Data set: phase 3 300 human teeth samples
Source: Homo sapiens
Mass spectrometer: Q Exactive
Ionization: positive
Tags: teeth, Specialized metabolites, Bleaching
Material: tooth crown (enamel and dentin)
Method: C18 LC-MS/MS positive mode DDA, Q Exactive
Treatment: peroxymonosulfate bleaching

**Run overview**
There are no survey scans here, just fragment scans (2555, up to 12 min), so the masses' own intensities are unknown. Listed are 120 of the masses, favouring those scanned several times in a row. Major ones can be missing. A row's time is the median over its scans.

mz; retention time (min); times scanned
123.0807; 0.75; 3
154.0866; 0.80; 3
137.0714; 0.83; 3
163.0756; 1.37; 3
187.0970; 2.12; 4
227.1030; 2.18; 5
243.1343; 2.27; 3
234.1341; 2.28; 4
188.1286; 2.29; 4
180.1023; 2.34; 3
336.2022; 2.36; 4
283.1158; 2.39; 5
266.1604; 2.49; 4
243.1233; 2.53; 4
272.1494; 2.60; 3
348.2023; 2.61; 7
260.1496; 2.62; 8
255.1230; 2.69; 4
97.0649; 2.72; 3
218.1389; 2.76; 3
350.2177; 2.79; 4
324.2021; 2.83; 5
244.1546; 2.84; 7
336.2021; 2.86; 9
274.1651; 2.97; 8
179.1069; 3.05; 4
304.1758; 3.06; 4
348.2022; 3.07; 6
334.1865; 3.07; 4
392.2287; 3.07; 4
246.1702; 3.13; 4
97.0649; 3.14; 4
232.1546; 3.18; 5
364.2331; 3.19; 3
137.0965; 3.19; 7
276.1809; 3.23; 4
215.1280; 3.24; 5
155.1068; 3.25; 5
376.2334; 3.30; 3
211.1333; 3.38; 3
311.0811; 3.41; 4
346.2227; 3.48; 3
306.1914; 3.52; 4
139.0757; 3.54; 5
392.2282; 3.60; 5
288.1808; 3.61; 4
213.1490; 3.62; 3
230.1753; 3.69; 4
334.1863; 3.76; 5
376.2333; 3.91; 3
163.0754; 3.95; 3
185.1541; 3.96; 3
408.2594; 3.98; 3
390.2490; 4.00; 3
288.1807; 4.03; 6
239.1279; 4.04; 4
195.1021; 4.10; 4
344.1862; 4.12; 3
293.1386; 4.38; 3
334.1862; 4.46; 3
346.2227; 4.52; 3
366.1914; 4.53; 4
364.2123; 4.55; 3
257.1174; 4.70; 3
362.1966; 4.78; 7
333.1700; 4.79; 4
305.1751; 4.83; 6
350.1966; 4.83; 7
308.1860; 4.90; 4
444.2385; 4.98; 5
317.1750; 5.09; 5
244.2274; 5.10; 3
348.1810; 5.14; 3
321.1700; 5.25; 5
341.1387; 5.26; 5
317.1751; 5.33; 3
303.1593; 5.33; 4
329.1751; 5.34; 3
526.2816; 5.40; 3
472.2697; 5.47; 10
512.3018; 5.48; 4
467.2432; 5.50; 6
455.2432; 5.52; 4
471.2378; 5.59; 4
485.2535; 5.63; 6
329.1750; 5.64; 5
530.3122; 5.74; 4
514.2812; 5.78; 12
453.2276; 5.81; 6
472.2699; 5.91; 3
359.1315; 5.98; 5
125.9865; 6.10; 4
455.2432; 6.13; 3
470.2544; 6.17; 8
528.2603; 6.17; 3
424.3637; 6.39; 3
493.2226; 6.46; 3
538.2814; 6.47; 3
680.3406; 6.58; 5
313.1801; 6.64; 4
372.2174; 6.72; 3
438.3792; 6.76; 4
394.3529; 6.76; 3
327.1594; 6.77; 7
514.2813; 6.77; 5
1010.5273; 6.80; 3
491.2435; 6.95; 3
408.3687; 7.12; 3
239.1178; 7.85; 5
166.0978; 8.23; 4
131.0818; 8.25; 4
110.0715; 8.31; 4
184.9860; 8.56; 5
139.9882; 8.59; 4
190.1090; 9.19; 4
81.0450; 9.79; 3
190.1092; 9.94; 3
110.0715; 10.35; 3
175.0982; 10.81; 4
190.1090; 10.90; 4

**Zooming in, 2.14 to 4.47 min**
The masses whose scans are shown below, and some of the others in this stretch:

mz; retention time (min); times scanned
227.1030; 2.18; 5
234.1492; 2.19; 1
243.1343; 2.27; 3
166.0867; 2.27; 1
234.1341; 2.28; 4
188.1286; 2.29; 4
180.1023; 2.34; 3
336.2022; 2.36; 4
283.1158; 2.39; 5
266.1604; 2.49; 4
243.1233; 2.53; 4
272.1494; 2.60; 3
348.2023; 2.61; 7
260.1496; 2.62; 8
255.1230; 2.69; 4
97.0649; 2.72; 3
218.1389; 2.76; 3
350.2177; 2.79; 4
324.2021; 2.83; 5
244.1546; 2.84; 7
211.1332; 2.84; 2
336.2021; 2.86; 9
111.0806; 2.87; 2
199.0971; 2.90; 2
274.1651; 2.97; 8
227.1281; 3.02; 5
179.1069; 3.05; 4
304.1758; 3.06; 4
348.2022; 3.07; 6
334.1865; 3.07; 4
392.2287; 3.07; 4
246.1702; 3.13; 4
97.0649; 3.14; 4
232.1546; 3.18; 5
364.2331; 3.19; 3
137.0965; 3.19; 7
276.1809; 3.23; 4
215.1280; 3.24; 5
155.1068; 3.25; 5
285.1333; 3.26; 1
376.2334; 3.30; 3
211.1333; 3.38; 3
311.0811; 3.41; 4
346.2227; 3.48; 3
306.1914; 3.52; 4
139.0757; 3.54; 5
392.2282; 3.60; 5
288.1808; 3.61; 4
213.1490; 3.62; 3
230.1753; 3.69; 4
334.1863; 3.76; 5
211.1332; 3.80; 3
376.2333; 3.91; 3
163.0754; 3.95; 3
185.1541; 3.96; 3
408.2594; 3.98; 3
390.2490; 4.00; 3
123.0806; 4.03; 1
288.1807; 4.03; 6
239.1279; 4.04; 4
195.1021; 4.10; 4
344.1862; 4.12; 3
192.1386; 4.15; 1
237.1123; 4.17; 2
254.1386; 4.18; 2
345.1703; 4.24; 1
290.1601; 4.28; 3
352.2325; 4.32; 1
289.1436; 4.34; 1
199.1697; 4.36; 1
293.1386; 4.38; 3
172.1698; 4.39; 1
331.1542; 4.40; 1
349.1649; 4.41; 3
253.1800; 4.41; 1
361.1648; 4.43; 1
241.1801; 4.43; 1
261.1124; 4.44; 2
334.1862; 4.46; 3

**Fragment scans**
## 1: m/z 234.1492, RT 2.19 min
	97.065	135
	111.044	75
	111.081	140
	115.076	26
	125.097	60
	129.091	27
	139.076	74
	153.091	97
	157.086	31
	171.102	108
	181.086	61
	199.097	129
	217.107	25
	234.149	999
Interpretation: Best ion formula, uncertain: C14H20NO2+.
Peak formulas, by exact mass: 97.065: C6H9O+ | 111.044: C6H7O2+ | 111.081: C7H11O+ | 115.076: C6H11O2+ | 125.097: C8H13O+ | 129.091: C7H13O2+ | 139.076: C8H11O2+ (C6H9N lost) | 153.091: C9H13O2+ (C5H7N lost) | 234.149: C14H20NO2+ (precursor)

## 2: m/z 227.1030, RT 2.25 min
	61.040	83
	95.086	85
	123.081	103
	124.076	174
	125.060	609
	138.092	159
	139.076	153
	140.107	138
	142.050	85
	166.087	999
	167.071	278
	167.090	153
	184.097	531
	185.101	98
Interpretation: Likely formula C10H14N2O4 ([M+H]+, ion C10H15N2O4+).
Peak formulas, by exact mass: 95.086: C7H11+ | 124.076: C7H10NO+ | 125.060: C7H9O2+ | 138.092: C8H12NO+ (C2H3NO3 lost) | 139.076: C8H11O2+ (C2H4N2O2 lost) | 140.107: C8H14NO+ (C2HNO3 lost) | 142.050: C6H8NO3+ (C4H7NO lost) | 166.087: C9H12NO2+ (CH3NO2 lost) | 167.071: C9H11O3+ (CH4N2O lost) | 184.097: C9H14NO3+ (HNCO lost)

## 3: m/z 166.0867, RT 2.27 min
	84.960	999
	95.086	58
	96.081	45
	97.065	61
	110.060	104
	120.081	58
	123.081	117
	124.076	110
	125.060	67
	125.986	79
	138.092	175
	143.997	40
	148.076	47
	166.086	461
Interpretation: Ion formula C9H12NO2+; adduct and structure open.

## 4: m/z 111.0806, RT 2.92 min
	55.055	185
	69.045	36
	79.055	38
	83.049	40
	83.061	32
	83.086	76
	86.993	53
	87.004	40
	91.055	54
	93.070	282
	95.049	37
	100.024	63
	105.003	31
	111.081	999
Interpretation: Ion formula C7H11O+; adduct and structure open.
Peak formulas, by exact mass: 55.055: C4H7+ (C3H4O lost) | 79.055: C6H7+ (CH4O lost) | 83.049: C5H7O+ (C2H4 lost) | 83.086: C6H11+ (CO lost) | 93.070: C7H9+ (H2O lost) | 95.049: C6H7O+ (CH4 lost) | 111.081: C7H11O+ (precursor)

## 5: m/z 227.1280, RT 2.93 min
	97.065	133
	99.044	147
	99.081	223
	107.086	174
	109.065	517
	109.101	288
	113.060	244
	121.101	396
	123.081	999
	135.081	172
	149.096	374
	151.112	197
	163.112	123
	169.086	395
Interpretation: Ion formula C12H19O4+; adduct and structure open.
Peak formulas, by exact mass: 97.065: C6H9O+ | 99.044: C5H7O2+ | 99.081: C6H11O+ | 107.086: C8H11+ | 109.065: C7H9O+ | 109.101: C8H13+ | 113.060: C6H9O2+ | 121.101: C9H13+ | 135.081: C9H11O+ (C3H8O3 lost) | 149.096: C10H13O+ (C2H6O3 lost) | 151.112: C10H15O+ (C2H4O3 lost) | 163.112: C11H15O+ (CH2O2 + H2O lost) | 169.086: C9H13O3+ (C3H6O lost)

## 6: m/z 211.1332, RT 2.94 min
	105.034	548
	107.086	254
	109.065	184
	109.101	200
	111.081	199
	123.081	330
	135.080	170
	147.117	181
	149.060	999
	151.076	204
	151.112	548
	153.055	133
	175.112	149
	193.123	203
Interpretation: Ion formula C12H19O3+; adduct and structure open.
Peak formulas, by exact mass: 105.034: C7H5O+ | 107.086: C8H11+ | 109.065: C7H9O+ | 109.101: C8H13+ | 111.081: C7H11O+ | 135.080: C9H11O+ (C3H8O2 lost) | 147.117: C11H15+ (CH2O2 + H2O lost) | 149.060: C9H9O2+ | 151.076: C9H11O2+ (C3H8O lost) | 151.112: C10H15O+ (C2H4O2 lost) | 153.055: C8H9O3+ (C4H10 lost) | 175.112: C12H15O+ (2 H2O lost) | 193.123: C12H17O2+ (H2O lost)

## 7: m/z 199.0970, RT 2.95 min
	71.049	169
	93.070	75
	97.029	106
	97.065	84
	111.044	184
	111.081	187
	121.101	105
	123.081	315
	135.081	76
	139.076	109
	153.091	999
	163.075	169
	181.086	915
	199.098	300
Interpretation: Ion formula C10H15O4+; adduct and structure open.
Peak formulas, by exact mass: 71.049: C4H7O+ | 93.070: C7H9+ | 97.029: C5H5O2+ | 97.065: C6H9O+ | 111.044: C6H7O2+ (C4H8O2 lost) | 111.081: C7H11O+ (C3H4O3 lost) | 121.101: C9H13+ (CH2O4 lost) | 135.081: C9H11O+ (CH2O2 + H2O lost) | 139.076: C8H11O2+ (C2H4O2 lost) | 153.091: C9H13O2+ (CH2O2 lost) | 163.075: C10H11O2+ (2 H2O lost) | 181.086: C10H13O3+ (H2O lost) | 199.098: C10H15O4+ (precursor)

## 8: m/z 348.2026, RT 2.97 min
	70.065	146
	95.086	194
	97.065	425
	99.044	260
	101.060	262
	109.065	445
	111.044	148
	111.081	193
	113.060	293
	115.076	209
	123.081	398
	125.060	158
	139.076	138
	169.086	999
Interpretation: Likely formula C16H26O7 ([M+NH4]+, ion C16H30NO7+).
Peak formulas, by exact mass: 95.086: C7H11+ | 97.065: C6H9O+ | 99.044: C5H7O2+ | 101.060: C5H9O2+ | 109.065: C7H9O+ | 111.044: C6H7O2+ | 111.081: C7H11O+ | 113.060: C6H9O2+ | 115.076: C6H11O2+ | 125.060: C7H9O2+ | 139.076: C8H11O2+ | 169.086: C9H13O3+

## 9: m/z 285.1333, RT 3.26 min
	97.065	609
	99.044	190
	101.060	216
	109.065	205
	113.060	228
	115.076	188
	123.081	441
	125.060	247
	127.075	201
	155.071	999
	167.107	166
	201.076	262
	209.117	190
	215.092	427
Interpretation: By mass alone: 155.071 C8H11O3+, 115.076 C6H11O2+, 113.060 C6H9O2+, 99.044 C5H7O2+, 97.065 C6H9O+. Formula: undetermined. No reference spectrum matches.

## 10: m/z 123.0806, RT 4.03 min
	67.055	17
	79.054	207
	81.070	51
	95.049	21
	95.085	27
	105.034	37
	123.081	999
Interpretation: Likely formula C8H10O ([M+H]+, ion C8H11O+).
Peak formulas, by exact mass: 67.055: C5H7+ (C3H4O lost) | 79.054: C6H7+ (C2H4O lost) | 81.070: C6H9+ (C2H2O lost) | 95.049: C6H7O+ (C2H4 lost) | 95.085: C7H11+ (CO lost)
Possible structures for C8H10O [M+H]+ (probability): 0.04 4-Ethylphenol, CCc1ccc(O)cc1 | 0.04 1-Phenylethanol, CC(O)c1ccccc1 | 0.04 2-Ethylphenol, CCc1ccccc1O | 0.03 2-Methylbenzyl alcohol, Cc1ccccc1CO | 0.85 other

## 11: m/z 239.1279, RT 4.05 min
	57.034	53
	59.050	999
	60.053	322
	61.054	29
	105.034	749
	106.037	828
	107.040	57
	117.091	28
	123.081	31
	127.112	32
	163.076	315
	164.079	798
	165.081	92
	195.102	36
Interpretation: Likely formula C13H18O4 ([M+H]+, ion C13H19O4+). Class: Benzene and substituted derivatives.
Peak formulas, by exact mass: 57.034: C3H5O+ | 59.050: C3H7O+ | 105.034: C7H5O+ | 163.076: C10H11O2+ (C3H8O2 lost)

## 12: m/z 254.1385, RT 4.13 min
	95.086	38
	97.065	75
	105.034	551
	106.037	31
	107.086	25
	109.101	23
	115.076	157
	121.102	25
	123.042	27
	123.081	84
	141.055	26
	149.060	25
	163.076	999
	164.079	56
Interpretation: Likely formula C13H16O4 ([M+NH4]+, ion C13H20NO4+).
Peak formulas, by exact mass: 97.065: C6H9O+ | 105.034: C7H5O+ | 115.076: C6H11O2+ | 163.076: C10H11O2+ (C3H9NO2 lost)

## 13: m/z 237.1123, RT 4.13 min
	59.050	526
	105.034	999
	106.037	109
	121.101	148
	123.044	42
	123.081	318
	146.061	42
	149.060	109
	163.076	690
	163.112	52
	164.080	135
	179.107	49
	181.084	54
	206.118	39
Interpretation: Comes out with scan 12, and the two masses fit one molecule, C13H16O4, as [M+NH4]+ there and [M+H]+ here. The ion is then C13H17O4+.
Peak formulas, by exact mass: 59.050: C3H7O+ | 105.034: C7H5O+ | 121.101: C9H13+ | 123.044: C7H7O2+ | 149.060: C9H9O2+ (C4H8O2 lost) | 163.076: C10H11O2+ (C3H6O2 lost) | 163.112: C11H15O+ (C2H2O3 lost) | 179.107: C11H15O2+ (C2H2O2 lost)

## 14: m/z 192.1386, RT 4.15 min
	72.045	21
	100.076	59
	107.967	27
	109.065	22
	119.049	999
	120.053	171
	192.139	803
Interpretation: Ion formula C12H18NO+; adduct and structure open. Class: Benzene and substituted derivatives.
Peak formulas, by exact mass: 100.076: C5H10NO+ (C7H8 lost) | 119.049: C8H7O+ (C4H11N lost) | 192.139: C12H18NO+ (precursor)

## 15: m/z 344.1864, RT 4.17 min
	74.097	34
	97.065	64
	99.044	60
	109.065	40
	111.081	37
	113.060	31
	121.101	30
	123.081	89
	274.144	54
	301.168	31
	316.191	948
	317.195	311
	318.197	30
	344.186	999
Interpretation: Ion formula C20H26NO4+; adduct and structure open.
Peak formulas, by exact mass: 97.065: C6H9O+ | 99.044: C5H7O2+ | 109.065: C7H9O+ | 274.144: C16H20NO3+ (C4H6O lost) | 316.191: C19H26NO3+ (CO lost) | 344.186: C20H26NO4+ (precursor)

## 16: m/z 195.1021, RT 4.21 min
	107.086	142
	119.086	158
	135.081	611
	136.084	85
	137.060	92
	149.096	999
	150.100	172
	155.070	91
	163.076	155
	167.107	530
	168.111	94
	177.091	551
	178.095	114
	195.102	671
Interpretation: Likely formula C11H14O3 ([M+H]+, ion C11H15O3+).
Peak formulas, by exact mass: 107.086: C8H11+ (C3H4O3 lost) | 119.086: C9H11+ (C2H4O3 lost) | 135.081: C9H11O+ (C2H4O2 lost) | 137.060: C8H9O2+ (C3H6O lost) | 149.096: C10H13O+ (CH2O2 lost) | 155.070: C8H11O3+ (C3H4 lost) | 163.076: C10H11O2+ (CH4O lost) | 167.107: C10H15O2+ (CO lost) | 177.091: C11H13O2+ (H2O lost) | 195.102: C11H15O3+ (precursor)

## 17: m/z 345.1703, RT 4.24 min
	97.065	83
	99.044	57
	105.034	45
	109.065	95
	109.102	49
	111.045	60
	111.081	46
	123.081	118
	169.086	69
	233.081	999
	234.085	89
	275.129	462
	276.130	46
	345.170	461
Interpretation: Ion formula C20H25O5+; adduct and structure open.
Peak formulas, by exact mass: 97.065: C6H9O+ | 99.044: C5H7O2+ | 105.034: C7H5O+ | 109.065: C7H9O+ | 109.102: C8H13+ | 111.045: C6H7O2+ | 111.081: C7H11O+ | 169.086: C9H13O3+ | 233.081: C13H13O4+ | 275.129: C16H19O4+ (C4H6O lost) | 345.170: C20H25O5+ (precursor)

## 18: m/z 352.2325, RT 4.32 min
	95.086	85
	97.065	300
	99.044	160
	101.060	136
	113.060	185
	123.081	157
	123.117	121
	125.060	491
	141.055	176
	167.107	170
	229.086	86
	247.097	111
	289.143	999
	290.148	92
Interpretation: Best ion formula, uncertain: C16H34NO7+. This ion alone may not settle the call.
Peak formulas, by exact mass: 95.086: C7H11+ | 97.065: C6H9O+ | 99.044: C5H7O2+ | 101.060: C5H9O2+ | 113.060: C6H9O2+ | 123.117: C9H15+ | 125.060: C7H9O2+ | 141.055: C7H9O3+ | 167.107: C10H15O2+

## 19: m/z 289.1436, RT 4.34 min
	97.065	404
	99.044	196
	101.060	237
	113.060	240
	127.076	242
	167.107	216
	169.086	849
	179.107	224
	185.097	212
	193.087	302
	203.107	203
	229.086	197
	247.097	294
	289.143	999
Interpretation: Ion formula C17H21O4+; adduct and structure open.
Peak formulas, by exact mass: 97.065: C6H9O+ | 99.044: C5H7O2+ | 101.060: C5H9O2+ | 113.060: C6H9O2+ | 127.076: C7H11O2+ | 167.107: C10H15O2+ | 169.086: C9H13O3+ | 179.107: C11H15O2+ | 185.097: C13H13O+ | 193.087: C11H13O3+ (C6H8O lost) | 203.107: C13H15O2+ (C4H6O2 lost) | 229.086: C14H13O3+ (C3H8O lost) | 247.097: C14H15O4+ (C3H6 lost) | 289.143: C17H21O4+ (precursor)

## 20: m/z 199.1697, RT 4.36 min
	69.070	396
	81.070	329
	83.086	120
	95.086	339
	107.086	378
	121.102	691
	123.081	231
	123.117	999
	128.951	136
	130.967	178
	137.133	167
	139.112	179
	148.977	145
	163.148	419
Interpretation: Likely formula C12H22O2 ([M+H]+, ion C12H23O2+).
Peak formulas, by exact mass: 69.070: C5H9+ | 81.070: C6H9+ | 83.086: C6H11+ | 95.086: C7H11+ | 107.086: C8H11+ | 121.102: C9H13+ | 123.117: C9H15+ (C3H8O2 lost) | 137.133: C10H17+ (C2H6O2 lost) | 139.112: C9H15O+ (C3H8O lost) | 163.148: C12H19+ (2 H2O lost)

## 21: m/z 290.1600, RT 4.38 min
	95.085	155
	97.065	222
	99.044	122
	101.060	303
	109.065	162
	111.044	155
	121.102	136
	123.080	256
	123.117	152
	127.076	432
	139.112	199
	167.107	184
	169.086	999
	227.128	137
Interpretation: Likely formula C13H20O6 ([M+NH4]+, ion C13H24NO6+).
Peak formulas, by exact mass: 95.085: C7H11+ | 97.065: C6H9O+ | 99.044: C5H7O2+ | 101.060: C5H9O2+ | 109.065: C7H9O+ | 111.044: C6H7O2+ | 121.102: C9H13+ | 123.117: C9H15+ | 127.076: C7H11O2+ | 139.112: C9H15O+ | 167.107: C10H15O2+ | 169.086: C9H13O3+ | 227.128: C12H19O4+ (CH5NO2 lost)

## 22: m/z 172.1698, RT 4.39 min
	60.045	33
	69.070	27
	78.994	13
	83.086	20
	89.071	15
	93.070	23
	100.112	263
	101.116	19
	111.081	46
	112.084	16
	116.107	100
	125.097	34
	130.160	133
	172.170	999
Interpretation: Likely formula C10H21NO ([M+H]+, ion C10H22NO+).
Peak formulas, by exact mass: 60.045: C2H6NO+ | 69.070: C5H9+ | 83.086: C6H11+ (C4H11NO lost) | 93.070: C7H9+ | 100.112: C6H14N+ (C4H8O lost) | 116.107: C6H14NO+ (C4H8 lost) | 130.160: C8H20N+ (C2H2O lost) | 172.170: C10H22NO+ (precursor)
Possible structures for C10H21NO [M+H]+ (probability): 0.37 N,N-Dibutylacetamide, CCCCN(CCCC)C(C)=O | 0.09 N-octylacetamide, CCCCCCCCNC(C)=O | 0.54 other

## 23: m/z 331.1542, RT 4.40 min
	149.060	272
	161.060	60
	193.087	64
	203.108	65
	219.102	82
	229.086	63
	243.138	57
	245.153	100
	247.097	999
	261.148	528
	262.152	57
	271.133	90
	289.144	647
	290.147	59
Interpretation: Ion formula C19H23O5+; adduct and structure open.
Peak formulas, by exact mass: 149.060: C9H9O2+ | 161.060: C10H9O2+ | 193.087: C11H13O3+ | 203.108: C13H15O2+ | 219.102: C13H15O3+ | 229.086: C14H13O3+ | 243.138: C16H19O2+ (C3H4O3 lost) | 245.153: C16H21O2+ (C3H2O3 lost) | 247.097: C14H15O4+ (C5H8O lost) | 261.148: C16H21O3+ (C3H2O2 lost) | 271.133: C17H19O3+ (C2H4O2 lost) | 289.144: C17H21O4+ (C2H2O lost)

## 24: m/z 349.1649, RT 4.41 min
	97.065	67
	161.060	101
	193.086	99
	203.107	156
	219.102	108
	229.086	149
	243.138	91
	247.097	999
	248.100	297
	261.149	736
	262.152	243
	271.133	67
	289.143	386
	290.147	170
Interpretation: Likely formula C19H24O6 ([M+H]+, ion C19H25O6+).
Peak formulas, by exact mass: 97.065: C6H9O+ | 161.060: C10H9O2+ | 193.086: C11H13O3+ | 203.107: C13H15O2+ | 219.102: C13H15O3+ | 229.086: C14H13O3+ | 243.138: C16H19O2+ | 247.097: C14H15O4+ | 261.149: C16H21O3+ (C3H4O3 lost) | 271.133: C17H19O3+ (C2H6O3 lost) | 289.143: C17H21O4+ (C2H4O2 lost)

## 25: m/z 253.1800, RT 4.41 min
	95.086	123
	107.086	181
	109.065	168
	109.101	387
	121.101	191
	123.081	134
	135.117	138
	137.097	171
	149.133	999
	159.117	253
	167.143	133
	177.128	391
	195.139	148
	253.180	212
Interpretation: Likely formula C15H24O3 ([M+H]+, ion C15H25O3+).
Peak formulas, by exact mass: 95.086: C7H11+ | 107.086: C8H11+ | 109.065: C7H9O+ | 109.101: C8H13+ | 121.101: C9H13+ | 135.117: C10H15+ | 137.097: C9H13O+ | 149.133: C11H17+ | 159.117: C12H15+ | 167.143: C11H19O+ (C4H6O2 lost) | 177.128: C12H17O+ (C3H8O2 lost) | 195.139: C12H19O2+ (C3H6O lost) | 253.180: C15H25O3+ (precursor)

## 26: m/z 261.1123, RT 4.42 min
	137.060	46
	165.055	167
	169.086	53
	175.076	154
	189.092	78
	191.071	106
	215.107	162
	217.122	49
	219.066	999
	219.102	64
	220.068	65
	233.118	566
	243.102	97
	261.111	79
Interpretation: Ion formula C15H17O4+; adduct and structure open.
Peak formulas, by exact mass: 137.060: C8H9O2+ | 165.055: C9H9O3+ (C6H8O lost) | 169.086: C9H13O3+ (C6H4O lost) | 175.076: C11H11O2+ (C4H6O2 lost) | 189.092: C12H13O2+ (C3H4O2 lost) | 191.071: C11H11O3+ (C4H6O lost) | 215.107: C14H15O2+ (CH2O2 lost) | 217.122: C14H17O2+ (CO2 lost) | 219.066: C12H11O4+ (C3H6 lost) | 219.102: C13H15O3+ (C2H2O lost) | 233.118: C14H17O3+ (CO lost) | 243.102: C15H15O3+ (H2O lost) | 261.111: C15H17O4+ (precursor)

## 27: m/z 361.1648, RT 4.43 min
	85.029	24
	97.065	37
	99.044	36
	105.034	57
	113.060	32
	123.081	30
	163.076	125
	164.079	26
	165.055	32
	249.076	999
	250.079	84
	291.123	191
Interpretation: Likely formula C20H24O6 ([M+H]+, ion C20H25O6+).
Peak formulas, by exact mass: 105.034: C7H5O+ | 163.076: C10H11O2+ | 249.076: C13H13O5+ | 291.123: C16H19O5+ (C4H6O lost)

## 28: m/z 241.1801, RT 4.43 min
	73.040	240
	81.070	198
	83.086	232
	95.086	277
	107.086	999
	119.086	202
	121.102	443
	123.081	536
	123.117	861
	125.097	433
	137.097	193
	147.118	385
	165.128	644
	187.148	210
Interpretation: Ion formula C14H25O3+; adduct and structure open.
Peak formulas, by exact mass: 81.070: C6H9+ | 83.086: C6H11+ | 95.086: C7H11+ | 107.086: C8H11+ | 119.086: C9H11+ | 121.102: C9H13+ | 123.117: C9H15+ | 125.097: C8H13O+ | 137.097: C9H13O+ | 147.118: C11H15+ | 165.128: C11H17O+ (C3H8O2 lost) | 187.148: C14H19+ (3 H2O lost)

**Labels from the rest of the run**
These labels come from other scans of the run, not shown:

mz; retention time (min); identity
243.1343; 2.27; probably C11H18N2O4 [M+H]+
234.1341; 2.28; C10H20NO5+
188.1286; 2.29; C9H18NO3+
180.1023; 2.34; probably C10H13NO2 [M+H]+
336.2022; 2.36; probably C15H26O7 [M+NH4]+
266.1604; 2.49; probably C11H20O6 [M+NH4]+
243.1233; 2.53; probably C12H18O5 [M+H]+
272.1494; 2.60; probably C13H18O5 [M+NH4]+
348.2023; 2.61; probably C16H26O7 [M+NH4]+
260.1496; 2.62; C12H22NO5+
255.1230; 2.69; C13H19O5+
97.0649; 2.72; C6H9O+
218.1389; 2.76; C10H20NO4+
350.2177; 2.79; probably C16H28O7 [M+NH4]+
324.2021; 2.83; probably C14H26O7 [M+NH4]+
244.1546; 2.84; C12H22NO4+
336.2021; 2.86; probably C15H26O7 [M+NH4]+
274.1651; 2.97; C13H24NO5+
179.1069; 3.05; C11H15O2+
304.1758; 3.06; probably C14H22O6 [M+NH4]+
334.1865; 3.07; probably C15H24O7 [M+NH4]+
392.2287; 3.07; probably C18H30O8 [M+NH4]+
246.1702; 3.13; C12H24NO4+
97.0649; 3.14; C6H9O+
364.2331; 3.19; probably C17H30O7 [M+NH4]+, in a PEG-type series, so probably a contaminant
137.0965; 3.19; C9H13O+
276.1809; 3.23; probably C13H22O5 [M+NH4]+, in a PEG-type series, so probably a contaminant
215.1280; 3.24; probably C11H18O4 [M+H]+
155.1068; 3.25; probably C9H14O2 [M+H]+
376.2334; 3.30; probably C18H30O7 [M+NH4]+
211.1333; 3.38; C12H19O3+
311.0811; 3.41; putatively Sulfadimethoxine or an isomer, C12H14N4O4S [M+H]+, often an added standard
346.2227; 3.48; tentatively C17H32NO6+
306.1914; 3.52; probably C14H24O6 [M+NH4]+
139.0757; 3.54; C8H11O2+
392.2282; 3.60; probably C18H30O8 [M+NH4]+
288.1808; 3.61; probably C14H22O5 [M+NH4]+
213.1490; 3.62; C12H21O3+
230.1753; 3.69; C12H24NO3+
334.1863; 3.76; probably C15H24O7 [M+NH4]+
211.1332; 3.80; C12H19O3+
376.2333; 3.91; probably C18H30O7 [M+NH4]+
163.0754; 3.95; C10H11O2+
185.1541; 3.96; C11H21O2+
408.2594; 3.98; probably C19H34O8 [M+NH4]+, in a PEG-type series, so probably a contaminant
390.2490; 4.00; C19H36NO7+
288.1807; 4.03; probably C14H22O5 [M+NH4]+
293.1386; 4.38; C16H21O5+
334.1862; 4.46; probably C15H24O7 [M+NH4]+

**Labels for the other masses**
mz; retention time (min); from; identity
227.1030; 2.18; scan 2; probably C10H14N2O4 [M+H]+
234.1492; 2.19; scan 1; tentatively C14H20NO2+
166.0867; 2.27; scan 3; probably C9H12NO2+
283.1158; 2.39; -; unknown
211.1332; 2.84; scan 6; C12H19O3+
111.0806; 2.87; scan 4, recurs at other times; C7H11O+ (perhaps background, or a peak's tail)
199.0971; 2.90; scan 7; C10H15O4+
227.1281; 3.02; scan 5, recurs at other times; C12H19O4+ (perhaps background, or a peak's tail)
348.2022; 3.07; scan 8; probably C16H26O7 [M+NH4]+
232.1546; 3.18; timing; probably [M+NH4]+ of the molecule that gives 215.1280 (C11H18O4)
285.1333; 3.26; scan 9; unknown
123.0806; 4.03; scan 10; probably C8H10O [M+H]+
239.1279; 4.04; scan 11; probably C13H18O4 [M+H]+
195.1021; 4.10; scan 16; probably C11H14O3 [M+H]+
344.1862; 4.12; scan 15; C20H26NO4+
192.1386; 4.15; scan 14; C12H18NO+
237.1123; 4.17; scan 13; probably C13H16O4 [M+H]+
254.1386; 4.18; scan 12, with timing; probably [M+NH4]+ of the molecule that gives 237.1123 (C13H16O4)
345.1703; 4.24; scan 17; C20H25O5+
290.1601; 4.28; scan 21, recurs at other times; probably C13H20O6 [M+NH4]+ (perhaps background, or a peak's tail)
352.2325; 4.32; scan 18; tentatively C16H34NO7+
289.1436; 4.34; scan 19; C17H21O4+
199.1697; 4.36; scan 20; probably C12H22O2 [M+H]+
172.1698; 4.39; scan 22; probably C10H21NO [M+H]+
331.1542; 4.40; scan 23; C19H23O5+
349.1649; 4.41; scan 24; probably C19H24O6 [M+H]+
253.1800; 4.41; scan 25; probably C15H24O3 [M+H]+
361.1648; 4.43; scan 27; probably C20H24O6 [M+H]+
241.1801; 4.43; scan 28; C14H25O3+
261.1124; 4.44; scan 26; C15H17O4+

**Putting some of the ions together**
- At 3.24 min, 2 masses probably come from one molecule, C11H18O4: 215.1280 [M+H]+ and 232.1546 [M+NH4]+.
- At 4.17 min, 2 masses probably come from one molecule, C13H16O4: 237.1123 [M+H]+ and 254.1386 [M+NH4]+.